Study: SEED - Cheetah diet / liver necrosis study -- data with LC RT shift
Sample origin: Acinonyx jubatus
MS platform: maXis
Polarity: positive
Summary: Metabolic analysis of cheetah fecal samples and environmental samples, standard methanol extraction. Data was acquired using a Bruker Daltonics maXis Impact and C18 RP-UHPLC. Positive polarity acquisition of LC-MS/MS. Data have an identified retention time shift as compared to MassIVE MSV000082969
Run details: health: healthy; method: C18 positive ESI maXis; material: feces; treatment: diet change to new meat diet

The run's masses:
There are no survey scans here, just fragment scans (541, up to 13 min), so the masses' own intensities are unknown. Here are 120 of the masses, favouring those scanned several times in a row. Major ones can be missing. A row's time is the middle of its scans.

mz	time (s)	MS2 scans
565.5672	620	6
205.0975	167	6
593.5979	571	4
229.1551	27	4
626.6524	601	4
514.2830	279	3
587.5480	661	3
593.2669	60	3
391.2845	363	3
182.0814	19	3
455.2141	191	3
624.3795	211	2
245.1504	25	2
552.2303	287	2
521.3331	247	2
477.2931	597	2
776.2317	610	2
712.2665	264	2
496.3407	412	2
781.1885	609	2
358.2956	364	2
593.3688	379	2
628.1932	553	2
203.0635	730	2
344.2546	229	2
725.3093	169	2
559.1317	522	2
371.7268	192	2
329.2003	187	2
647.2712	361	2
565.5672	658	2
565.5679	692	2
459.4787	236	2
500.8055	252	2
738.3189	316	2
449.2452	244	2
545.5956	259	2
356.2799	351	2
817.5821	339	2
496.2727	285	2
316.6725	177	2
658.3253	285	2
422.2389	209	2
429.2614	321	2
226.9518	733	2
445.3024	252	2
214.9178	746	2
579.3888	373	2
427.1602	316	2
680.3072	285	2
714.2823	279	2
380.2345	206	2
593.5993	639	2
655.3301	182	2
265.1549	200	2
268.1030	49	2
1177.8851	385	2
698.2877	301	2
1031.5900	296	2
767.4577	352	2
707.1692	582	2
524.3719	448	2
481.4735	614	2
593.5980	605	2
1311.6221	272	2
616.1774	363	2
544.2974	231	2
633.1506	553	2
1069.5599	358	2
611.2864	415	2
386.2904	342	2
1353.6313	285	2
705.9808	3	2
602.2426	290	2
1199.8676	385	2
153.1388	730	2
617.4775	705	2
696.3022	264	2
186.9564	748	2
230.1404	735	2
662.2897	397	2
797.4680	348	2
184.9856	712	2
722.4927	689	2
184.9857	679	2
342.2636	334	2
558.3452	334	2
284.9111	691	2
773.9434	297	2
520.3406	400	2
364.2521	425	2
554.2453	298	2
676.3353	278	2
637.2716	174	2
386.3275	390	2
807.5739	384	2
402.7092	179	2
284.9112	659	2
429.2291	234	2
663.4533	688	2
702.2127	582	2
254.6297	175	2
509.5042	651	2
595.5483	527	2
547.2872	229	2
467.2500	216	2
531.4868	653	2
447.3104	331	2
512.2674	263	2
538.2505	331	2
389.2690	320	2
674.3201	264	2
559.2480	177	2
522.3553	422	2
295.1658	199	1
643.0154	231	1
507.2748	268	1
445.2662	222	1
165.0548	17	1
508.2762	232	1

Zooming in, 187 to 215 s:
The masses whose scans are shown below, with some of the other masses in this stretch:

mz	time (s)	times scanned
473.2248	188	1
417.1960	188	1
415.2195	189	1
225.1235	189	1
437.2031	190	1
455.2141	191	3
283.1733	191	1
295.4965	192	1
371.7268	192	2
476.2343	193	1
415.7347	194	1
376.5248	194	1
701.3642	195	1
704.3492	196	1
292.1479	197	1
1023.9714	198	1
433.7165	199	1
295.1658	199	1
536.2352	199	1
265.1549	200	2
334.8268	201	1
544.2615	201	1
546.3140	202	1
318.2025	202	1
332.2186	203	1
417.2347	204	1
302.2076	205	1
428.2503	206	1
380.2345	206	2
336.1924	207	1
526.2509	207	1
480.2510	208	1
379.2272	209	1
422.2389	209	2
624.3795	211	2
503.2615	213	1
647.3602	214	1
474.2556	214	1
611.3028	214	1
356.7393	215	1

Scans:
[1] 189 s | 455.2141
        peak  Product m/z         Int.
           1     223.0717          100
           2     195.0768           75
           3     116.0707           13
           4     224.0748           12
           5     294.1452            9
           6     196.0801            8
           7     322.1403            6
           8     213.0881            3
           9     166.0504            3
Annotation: Best ion formula, uncertain: C20H31N4O8+. This ion alone may not settle the call. (p = 0.82).
Fragment ions:
- 322.1403 C15H20N3O5+ loss of C5H11NO3
- 294.1452 C14H20N3O4+ loss of C6H11NO4
- 223.0717 C10H11N2O4+
- 195.0768 C9H11N2O3+
- 116.0707 C5H10NO2+

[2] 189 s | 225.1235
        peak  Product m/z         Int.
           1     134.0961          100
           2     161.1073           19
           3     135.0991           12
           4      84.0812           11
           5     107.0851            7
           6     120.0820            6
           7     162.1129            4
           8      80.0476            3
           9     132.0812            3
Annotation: Best ion formula, uncertain: C11H17N2O3+. (p = 0.63).
Fragment ions:
- 161.1073 C10H13N2+ loss of CH2O2 + H2O
- 134.0961 C9H12N+ loss of C2H5NO3
- 107.0851 C8H11+ loss of C3H6N2O3
- 84.0812 C5H10N+ loss of C6H7NO3

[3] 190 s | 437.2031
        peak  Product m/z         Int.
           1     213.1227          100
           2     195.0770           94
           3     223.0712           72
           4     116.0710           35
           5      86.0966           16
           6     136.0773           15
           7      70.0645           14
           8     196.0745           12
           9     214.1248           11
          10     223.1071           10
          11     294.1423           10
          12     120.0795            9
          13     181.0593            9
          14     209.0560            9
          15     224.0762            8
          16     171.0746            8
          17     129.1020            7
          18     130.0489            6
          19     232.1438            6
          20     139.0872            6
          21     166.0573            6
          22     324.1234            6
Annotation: Likely formula C20H28N4O7 ([M+H]+, ion C20H29N4O7+). (p = 0.84).
Fragment ions:
- 324.1234 C19H18NO4+
- 232.1438 C13H18N3O+
- 223.1071 C11H15N2O3+
- 223.0712 C10H11N2O4+
- 213.1227 C10H17N2O3+
- 209.0560 C9H9N2O4+
- 196.0745 C11H8N4+•
- 195.0770 C9H11N2O3+
- 139.0872 C7H11N2O+
- 129.1020 C6H13N2O+
- 116.0710 C5H10NO2+
- 86.0966 C5H12N+
- 70.0645 C4H8N+

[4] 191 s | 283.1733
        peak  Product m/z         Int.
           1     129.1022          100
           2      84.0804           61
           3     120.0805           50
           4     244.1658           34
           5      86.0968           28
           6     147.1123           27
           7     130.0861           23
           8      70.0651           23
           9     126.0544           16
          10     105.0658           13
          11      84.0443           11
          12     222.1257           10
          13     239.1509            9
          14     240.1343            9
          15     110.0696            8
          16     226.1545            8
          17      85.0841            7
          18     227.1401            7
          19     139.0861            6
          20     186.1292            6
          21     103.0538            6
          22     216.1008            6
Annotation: By mass alone: 147.1123 C6H15N2O2+, 105.0658 C3H9N2O2+, 86.0968 C5H12N+, 84.0804 C5H10N+, 84.0443 C4H6NO+, 70.0651 C4H8N+. Often a marker: 86.0968 (leucine or isoleucine immonium), 84.0804 (lysine or pipecolate immonium), 70.0651 (proline immonium); isomers are possible.

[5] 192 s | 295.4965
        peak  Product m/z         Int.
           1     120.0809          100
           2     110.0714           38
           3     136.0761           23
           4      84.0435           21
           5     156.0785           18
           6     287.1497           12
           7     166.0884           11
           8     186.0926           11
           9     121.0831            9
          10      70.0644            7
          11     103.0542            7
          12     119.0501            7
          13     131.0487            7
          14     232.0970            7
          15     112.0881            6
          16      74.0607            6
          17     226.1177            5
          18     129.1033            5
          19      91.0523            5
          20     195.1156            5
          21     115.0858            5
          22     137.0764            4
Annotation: By mass alone: 84.0435 C4H6NO+, 74.0607 C3H8NO+, 70.0644 C4H8N+. Often a marker: 84.0435 (glutamate or glutamine fragment); isomers are possible.

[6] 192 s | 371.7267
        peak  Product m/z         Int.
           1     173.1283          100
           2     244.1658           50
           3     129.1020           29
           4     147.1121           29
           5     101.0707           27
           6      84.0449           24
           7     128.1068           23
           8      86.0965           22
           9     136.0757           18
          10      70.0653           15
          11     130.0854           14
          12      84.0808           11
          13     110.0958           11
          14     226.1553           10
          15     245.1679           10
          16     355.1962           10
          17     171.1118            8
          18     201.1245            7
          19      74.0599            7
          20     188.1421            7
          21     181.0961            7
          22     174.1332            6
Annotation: By mass alone: 147.1121 C6H15N2O2+, 110.0958 C7H12N+, 101.0707 C4H9N2O+, 86.0965 C5H12N+, 84.0808 C5H10N+, 84.0449 C4H6NO+, 74.0599 C3H8NO+, 70.0653 C4H8N+. Often a marker: 86.0965 (leucine or isoleucine immonium), 84.0449 (glutamate or glutamine fragment); isomers are possible.

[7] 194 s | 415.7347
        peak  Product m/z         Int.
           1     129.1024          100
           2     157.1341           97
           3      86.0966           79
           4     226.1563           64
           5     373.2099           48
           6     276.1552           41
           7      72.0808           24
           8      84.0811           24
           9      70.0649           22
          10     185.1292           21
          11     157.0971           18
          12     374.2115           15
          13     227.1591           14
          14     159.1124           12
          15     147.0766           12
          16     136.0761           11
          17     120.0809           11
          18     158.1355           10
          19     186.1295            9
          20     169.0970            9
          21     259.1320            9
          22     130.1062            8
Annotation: By mass alone: 157.1341 C8H17N2O+, 147.0766 C5H11N2O3+, 136.0761 C8H10NO+, 129.1024 C6H13N2O+, 120.0809 C8H10N+, 86.0966 C5H12N+, 84.0811 C5H10N+, 72.0808 C4H10N+, 70.0649 C4H8N+. Often a marker: 86.0966 (leucine or isoleucine immonium), 84.0811 (lysine or pipecolate immonium), 70.0649 (proline immonium); isomers are possible.

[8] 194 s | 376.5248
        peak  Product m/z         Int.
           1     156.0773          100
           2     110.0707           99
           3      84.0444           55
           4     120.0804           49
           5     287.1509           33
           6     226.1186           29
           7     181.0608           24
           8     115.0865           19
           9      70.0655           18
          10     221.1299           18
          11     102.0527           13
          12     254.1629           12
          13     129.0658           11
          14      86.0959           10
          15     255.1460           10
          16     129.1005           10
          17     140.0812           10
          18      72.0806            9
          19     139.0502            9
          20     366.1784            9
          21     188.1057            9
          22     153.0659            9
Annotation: By mass alone: 153.0659 C7H9N2O2+, 140.0812 C6H10N3O+, 139.0502 C6H7N2O2+, 129.0658 C5H9N2O2+, 120.0804 C8H10N+, 115.0865 C5H11N2O+, 110.0707 C5H8N3+, 86.0959 C5H12N+, 84.0444 C4H6NO+, 72.0806 C4H10N+, 70.0655 C4H8N+. Often a marker: 120.0804 (phenylalanine immonium), 110.0707 (histidine immonium), 84.0444 (glutamate or glutamine fragment); isomers are possible.

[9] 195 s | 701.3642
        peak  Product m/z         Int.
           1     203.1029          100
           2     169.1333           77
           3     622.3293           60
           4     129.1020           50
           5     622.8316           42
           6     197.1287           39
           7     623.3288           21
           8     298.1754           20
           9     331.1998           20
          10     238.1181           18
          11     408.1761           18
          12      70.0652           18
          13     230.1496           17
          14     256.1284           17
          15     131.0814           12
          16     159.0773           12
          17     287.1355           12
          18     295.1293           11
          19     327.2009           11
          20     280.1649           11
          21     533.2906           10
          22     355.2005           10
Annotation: By mass alone: 131.0814 C5H11N2O2+, 70.0652 C4H8N+. Often a marker: 70.0652 (proline immonium); isomers are possible. Formula candidates: C36H48F3N6O5+ 0.14.

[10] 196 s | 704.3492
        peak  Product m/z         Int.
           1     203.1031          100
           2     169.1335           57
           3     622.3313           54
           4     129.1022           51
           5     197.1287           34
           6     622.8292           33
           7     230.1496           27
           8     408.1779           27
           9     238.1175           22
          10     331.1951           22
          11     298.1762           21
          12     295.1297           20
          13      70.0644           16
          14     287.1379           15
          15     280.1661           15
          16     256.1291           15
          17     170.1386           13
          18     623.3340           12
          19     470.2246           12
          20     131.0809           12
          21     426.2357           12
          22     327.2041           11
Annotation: By mass alone: 131.0809 C5H11N2O2+, 70.0644 C4H8N+. Often a marker: 70.0644 (proline immonium); isomers are possible.

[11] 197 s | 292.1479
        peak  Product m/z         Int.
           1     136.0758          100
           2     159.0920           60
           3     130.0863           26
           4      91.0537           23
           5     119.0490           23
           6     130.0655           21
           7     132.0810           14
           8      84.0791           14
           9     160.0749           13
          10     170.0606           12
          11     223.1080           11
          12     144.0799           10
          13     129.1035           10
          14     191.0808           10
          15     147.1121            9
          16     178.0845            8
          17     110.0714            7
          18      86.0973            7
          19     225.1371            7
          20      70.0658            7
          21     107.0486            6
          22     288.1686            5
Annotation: By mass alone: 159.0920 C10H11N2+, 147.1121 C6H15N2O2+, 144.0799 C10H10N+, 136.0758 C8H10NO+, 132.0810 C9H10N+, 130.0655 C9H8N+, 91.0537 C7H7+, 86.0973 C5H12N+, 70.0658 C4H8N+. Often a marker: 159.0920 (tryptophan immonium), 136.0758 (tyrosine immonium), 130.0655 (indole methylene); isomers are possible. Formula candidates: C15H22N3OS+ 0.37.

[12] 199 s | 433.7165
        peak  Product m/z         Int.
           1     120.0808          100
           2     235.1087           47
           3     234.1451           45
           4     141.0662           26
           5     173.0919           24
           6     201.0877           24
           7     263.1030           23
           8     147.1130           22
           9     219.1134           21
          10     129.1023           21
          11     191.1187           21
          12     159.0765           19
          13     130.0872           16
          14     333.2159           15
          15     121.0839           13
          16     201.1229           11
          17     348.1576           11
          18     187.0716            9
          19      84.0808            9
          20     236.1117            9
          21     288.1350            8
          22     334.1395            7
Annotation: By mass alone: 173.0919 C7H13N2O3+, 159.0765 C6H11N2O3+, 147.1130 C6H15N2O2+, 129.1023 C6H13N2O+, 120.0808 C8H10N+, 84.0808 C5H10N+. Often a marker: 120.0808 (phenylalanine immonium); isomers are possible.

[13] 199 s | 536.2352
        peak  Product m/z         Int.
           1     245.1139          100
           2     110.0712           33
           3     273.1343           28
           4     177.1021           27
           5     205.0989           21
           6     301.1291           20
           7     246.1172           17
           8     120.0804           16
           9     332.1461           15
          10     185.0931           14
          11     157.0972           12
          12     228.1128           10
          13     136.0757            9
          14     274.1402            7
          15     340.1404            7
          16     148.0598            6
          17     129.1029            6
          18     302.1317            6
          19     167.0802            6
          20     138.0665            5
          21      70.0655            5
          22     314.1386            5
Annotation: Likely formula C24H33N5O9 ([M+H]+, ion C24H34N5O9+). (p = 0.95).
Fragment ions:
- 332.1461 C13H22N3O7+
- 314.1386 C18H20NO4+
- 245.1139 C10H17N2O5+
- 228.1128 C13H14N3O+
- 185.0931 C8H13N2O3+
- 177.1021 C10H13N2O+
- 157.0972 C7H13N2O2+
- 148.0598 C5H10NO4+
- 138.0665 C6H8N3O+
- 136.0757 C8H10NO+
- 129.1029 C6H13N2O+
- 120.0804 C8H10N+
- 110.0712 C5H8N3+
- 70.0655 C4H8N+
Structure candidates for C24H33N5O9 [M+H]+, most likely first:
- NCC(=O)NC(Cc1ccccc1)C(=O)NC(CO)C(=O)N1CCCC1C(=O)NC(CCC(=O)O)C(=O)O (in silico): 0.22
- not listed: 0.78

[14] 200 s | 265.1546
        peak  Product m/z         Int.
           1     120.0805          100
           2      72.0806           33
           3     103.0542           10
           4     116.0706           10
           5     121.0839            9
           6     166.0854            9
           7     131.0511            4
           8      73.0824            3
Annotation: Likely formula C14H20N2O3 ([M+H]+, ion C14H21N2O3+). (p = 0.99). Class: Carboxylic acids and derivatives.
Fragment ions:
- 166.0854 C9H12NO2+ loss of C5H9NO
- 120.0805 C8H10N+ loss of C6H11NO3
- 116.0706 C5H10NO2+ loss of C9H11NO
- 103.0542 C8H7+ loss of C6H14N2O3
- 72.0806 C4H10N+ loss of C10H11NO3
Structure candidates for C14H20N2O3 [M+H]+, most likely first:
- Valylphenylalanine, CC(C)C(N)C(=O)NC(Cc1ccccc1)C(=O)O: 0.10
- not listed: 0.90

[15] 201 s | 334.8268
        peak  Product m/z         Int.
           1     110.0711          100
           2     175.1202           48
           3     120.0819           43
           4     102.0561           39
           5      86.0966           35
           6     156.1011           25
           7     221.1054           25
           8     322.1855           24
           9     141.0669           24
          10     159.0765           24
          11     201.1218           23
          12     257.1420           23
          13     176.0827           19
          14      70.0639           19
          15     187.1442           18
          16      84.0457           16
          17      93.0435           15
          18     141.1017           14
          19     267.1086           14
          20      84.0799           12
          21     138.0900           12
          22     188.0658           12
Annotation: By mass alone: 110.0711 C5H8N3+, 86.0966 C5H12N+, 84.0799 C5H10N+. Often a marker: 110.0711 (histidine immonium), 86.0966 (leucine or isoleucine immonium); isomers are possible.

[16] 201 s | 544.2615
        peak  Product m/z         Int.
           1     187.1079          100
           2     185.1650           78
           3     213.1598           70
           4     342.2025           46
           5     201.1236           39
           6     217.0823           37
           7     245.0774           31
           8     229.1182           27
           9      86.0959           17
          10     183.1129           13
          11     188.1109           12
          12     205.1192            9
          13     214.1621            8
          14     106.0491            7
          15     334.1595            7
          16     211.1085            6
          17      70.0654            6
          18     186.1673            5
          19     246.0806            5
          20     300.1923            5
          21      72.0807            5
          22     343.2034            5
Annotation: By mass alone: 106.0491 C3H8NO3+, 86.0959 C5H12N+, 70.0654 C4H8N+. Often a marker: 86.0959 (leucine or isoleucine immonium); isomers are possible.

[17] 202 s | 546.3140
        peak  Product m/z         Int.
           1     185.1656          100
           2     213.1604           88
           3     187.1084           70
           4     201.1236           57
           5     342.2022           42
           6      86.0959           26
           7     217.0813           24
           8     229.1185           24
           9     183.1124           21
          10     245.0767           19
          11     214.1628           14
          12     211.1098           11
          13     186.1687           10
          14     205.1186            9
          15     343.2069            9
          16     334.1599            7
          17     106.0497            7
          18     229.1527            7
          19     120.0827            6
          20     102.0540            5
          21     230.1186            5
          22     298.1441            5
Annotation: Likely formula C24H43N5O9 ([M+H]+, ion C24H44N5O9+). (p = 0.97).
Fragment ions:
- 342.2022 C16H28N3O5+
- 334.1599 C13H24N3O7+
- 298.1441 C18H20NO3+
- 245.0767 C9H13N2O6+
- 230.1186 C14H16NO2+
- 229.1185 C10H17N2O4+
- 217.0813 C8H13N2O5+
- 213.1604 C11H21N2O2+
- 211.1098 C13H13N3+•
- 205.1186 C8H17N2O4+
- 201.1236 C9H17N2O3+
- 187.1084 C8H15N2O3+
- 185.1656 C10H21N2O+
- 183.1124 C9H15N2O2+
- 106.0497 C3H8NO3+
- 86.0959 C5H12N+

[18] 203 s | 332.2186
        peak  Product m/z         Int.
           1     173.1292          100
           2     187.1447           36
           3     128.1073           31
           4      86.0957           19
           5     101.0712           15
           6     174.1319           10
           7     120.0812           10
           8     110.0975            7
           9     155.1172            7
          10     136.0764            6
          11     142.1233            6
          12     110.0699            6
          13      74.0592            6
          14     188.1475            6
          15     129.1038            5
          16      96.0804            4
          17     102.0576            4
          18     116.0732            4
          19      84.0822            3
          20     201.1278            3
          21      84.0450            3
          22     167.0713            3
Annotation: Likely formula C15H29N3O5 ([M+H]+, ion C15H30N3O5+). (p = 0.99). Class: Carboxylic acids and derivatives.
Fragment ions:
- 187.1447 C9H19N2O2+ loss of C6H11NO3
- 173.1292 C8H17N2O2+ loss of C7H13NO3
- 155.1172 C8H15N2O+ loss of C7H15NO4
- 142.1233 C8H16NO+ loss of C7H14N2O4
- 136.0764 C8H10NO+
- 128.1073 C7H14NO+
- 120.0812 C8H10N+
- 101.0712 C4H9N2O+
- 96.0804 C6H10N+
- 86.0957 C5H12N+
- 74.0592 C3H8NO+
Structure candidates for C15H29N3O5 [M+H]+, most likely first:
- Thr-Val-Ile, CCC(C)C(NC(=O)C(NC(=O)C(N)C(C)O)C(C)C)C(=O)O: 0.19
- Thr-Val-Leu, CC(C)CC(NC(=O)C(NC(=O)C(N)C(C)O)C(C)C)C(=O)O: 0.17
- not listed: 0.64

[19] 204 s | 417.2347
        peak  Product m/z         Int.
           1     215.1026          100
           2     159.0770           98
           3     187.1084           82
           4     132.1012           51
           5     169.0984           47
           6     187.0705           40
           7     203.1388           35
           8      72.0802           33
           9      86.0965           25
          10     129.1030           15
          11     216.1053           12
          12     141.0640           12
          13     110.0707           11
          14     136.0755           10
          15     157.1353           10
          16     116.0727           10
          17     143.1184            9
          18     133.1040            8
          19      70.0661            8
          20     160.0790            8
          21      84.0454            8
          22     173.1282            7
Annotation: Likely formula C18H32N4O7 ([M+H]+, ion C18H33N4O7+). (p = 0.97). Class: Polypeptides.
Fragment ions:
- 215.1026 C9H15N2O4+
- 203.1388 C9H19N2O3+
- 187.1084 C8H15N2O3+
- 187.0705 C7H11N2O4+
- 173.1282 C8H17N2O2+
- 159.0770 C6H11N2O3+
- 143.1184 C7H15N2O+
- 136.0755 C8H10NO+
- 132.1012 C6H14NO2+
- 129.1030 C6H13N2O+
- 110.0707 C5H8N3+
- 86.0965 C5H12N+
- 84.0454 C4H6NO+
- 72.0802 C4H10N+
Structure candidates for C18H32N4O7 [M+H]+, most likely first:
- CCC(C)C(NC(=O)C(C)NC(=O)C(CC(=O)O)NC(=O)C(N)C(C)C)C(=O)O (in silico): 0.06
- CC(C)CC(NC(=O)C(C)NC(=O)C(CC(=O)O)NC(=O)C(N)C(C)C)C(=O)O (in silico): 0.06
- not listed: 0.88

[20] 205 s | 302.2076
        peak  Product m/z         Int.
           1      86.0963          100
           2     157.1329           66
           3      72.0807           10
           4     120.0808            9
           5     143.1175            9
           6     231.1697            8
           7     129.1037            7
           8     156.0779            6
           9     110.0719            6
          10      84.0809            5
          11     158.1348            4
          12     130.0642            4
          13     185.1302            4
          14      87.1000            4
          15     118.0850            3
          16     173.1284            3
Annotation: Likely formula C14H27N3O4 ([M+H]+, ion C14H28N3O4+). (p = 0.94).
Fragment ions:
- 231.1697 C11H23N2O3+ loss of C3H5NO
- 157.1329 C8H17N2O+ loss of C6H11NO3
- 143.1175 C7H15N2O+ loss of C7H13NO3
- 120.0808 C8H10N+
- 110.0719 C5H8N3+ loss of C9H20O4
- 86.0963 C5H12N+
- 84.0809 C5H10N+
- 72.0807 C4H10N+
Structure candidates for C14H27N3O4 [M+H]+, most likely first:
- Ala-Ile-Val, CCC(C)C(NC(=O)C(C)N)C(=O)NC(C(=O)O)C(C)C: 0.08
- Ala-Val-Ile, CCC(C)C(NC(=O)C(NC(=O)C(C)N)C(C)C)C(=O)O: 0.07
- not listed: 0.85

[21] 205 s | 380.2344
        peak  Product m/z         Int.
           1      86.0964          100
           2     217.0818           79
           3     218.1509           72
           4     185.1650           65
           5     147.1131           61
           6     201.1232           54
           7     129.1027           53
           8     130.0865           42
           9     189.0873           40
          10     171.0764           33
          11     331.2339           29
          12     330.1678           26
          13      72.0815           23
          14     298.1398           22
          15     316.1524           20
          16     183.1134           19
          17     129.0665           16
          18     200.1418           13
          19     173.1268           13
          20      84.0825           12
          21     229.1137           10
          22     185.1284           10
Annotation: By mass alone: 171.0764 C7H11N2O3+, 130.0865 C6H12NO2+, 129.1027 C6H13N2O+, 86.0964 C5H12N+, 72.0815 C4H10N+. Often a marker: 86.0964 (leucine or isoleucine immonium); isomers are possible.

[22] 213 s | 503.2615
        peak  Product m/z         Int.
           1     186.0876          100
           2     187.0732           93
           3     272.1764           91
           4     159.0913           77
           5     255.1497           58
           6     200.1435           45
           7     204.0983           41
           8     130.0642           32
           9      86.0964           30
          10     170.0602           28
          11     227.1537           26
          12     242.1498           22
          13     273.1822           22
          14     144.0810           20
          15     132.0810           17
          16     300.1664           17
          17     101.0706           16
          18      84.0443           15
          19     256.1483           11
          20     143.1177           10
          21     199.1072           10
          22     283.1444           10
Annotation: Likely formula C24H34N6O6 ([M+H]+, ion C24H35N6O6+). (p = 0.99).
Fragment ions:
- 300.1664 C12H22N5O4+
- 283.1444 C17H19N2O2+
- 272.1764 C16H22N3O+
- 255.1497 C16H19N2O+
- 242.1498 C11H20N3O3+
- 227.1537 C15H19N2+
- 204.0983 C7H14N3O4+
- 200.1435 C14H18N+
- 199.1072 C9H15N2O3+
- 187.0732 C8H7N6+
- 186.0876 C7H12N3O3+
- 170.0602 C11H8NO+
- 159.0913 C10H11N2+
- 144.0810 C10H10N+
- 143.1177 C7H15N2O+
- 132.0810 C9H10N+
- 130.0642 C9H8N+
- 101.0706 C4H9N2O+
- 86.0964 C5H12N+
- 84.0443 C4H6NO+
Structure candidates for C24H34N6O6 [M+H]+, most likely first:
- CC(C)CC(NC(=O)C(N)Cc1c[nH]c2ccccc12)C(=O)NC(CCC(N)=O)C(=O)NCC(=O)O (in silico): 0.14
- CCC(C)C(NC(=O)C(N)Cc1c[nH]c2ccccc12)C(=O)NC(CCC(N)=O)C(=O)NCC(=O)O (in silico): 0.05
- not listed: 0.81

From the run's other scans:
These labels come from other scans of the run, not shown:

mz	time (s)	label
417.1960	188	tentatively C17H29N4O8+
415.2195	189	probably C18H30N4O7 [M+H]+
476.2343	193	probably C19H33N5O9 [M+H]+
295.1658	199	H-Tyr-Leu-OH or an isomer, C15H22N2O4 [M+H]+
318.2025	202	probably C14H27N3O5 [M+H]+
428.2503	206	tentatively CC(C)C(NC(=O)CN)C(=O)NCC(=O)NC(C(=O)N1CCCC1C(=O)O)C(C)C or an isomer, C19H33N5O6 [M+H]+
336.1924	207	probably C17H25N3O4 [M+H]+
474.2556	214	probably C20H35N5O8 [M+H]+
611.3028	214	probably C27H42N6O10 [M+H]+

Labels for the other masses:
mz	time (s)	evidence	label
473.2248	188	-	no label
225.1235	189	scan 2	tentatively C11H17N2O3+
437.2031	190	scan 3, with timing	probably C20H28N4O7 [M+H]+, though it may just be [M+Na]+ of the molecule that gives 415.2195 (C18H30N4O7)
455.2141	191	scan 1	tentatively C20H31N4O8+
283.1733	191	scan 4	no label
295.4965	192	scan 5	no label
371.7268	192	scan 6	no label
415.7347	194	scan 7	no label
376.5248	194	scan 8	no label
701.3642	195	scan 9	no label
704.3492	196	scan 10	no label
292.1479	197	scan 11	no label
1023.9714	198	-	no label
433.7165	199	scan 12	no label
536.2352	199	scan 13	probably C24H33N5O9 [M+H]+
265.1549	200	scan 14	probably C14H20N2O3 [M+H]+
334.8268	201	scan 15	no label
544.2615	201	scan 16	no label
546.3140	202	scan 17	probably C24H43N5O9 [M+H]+
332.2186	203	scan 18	probably C15H29N3O5 [M+H]+
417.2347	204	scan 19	probably C18H32N4O7 [M+H]+
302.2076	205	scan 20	probably C14H27N3O4 [M+H]+
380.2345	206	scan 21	no label
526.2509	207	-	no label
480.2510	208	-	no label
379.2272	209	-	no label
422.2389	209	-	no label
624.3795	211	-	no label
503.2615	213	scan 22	probably C24H34N6O6 [M+H]+
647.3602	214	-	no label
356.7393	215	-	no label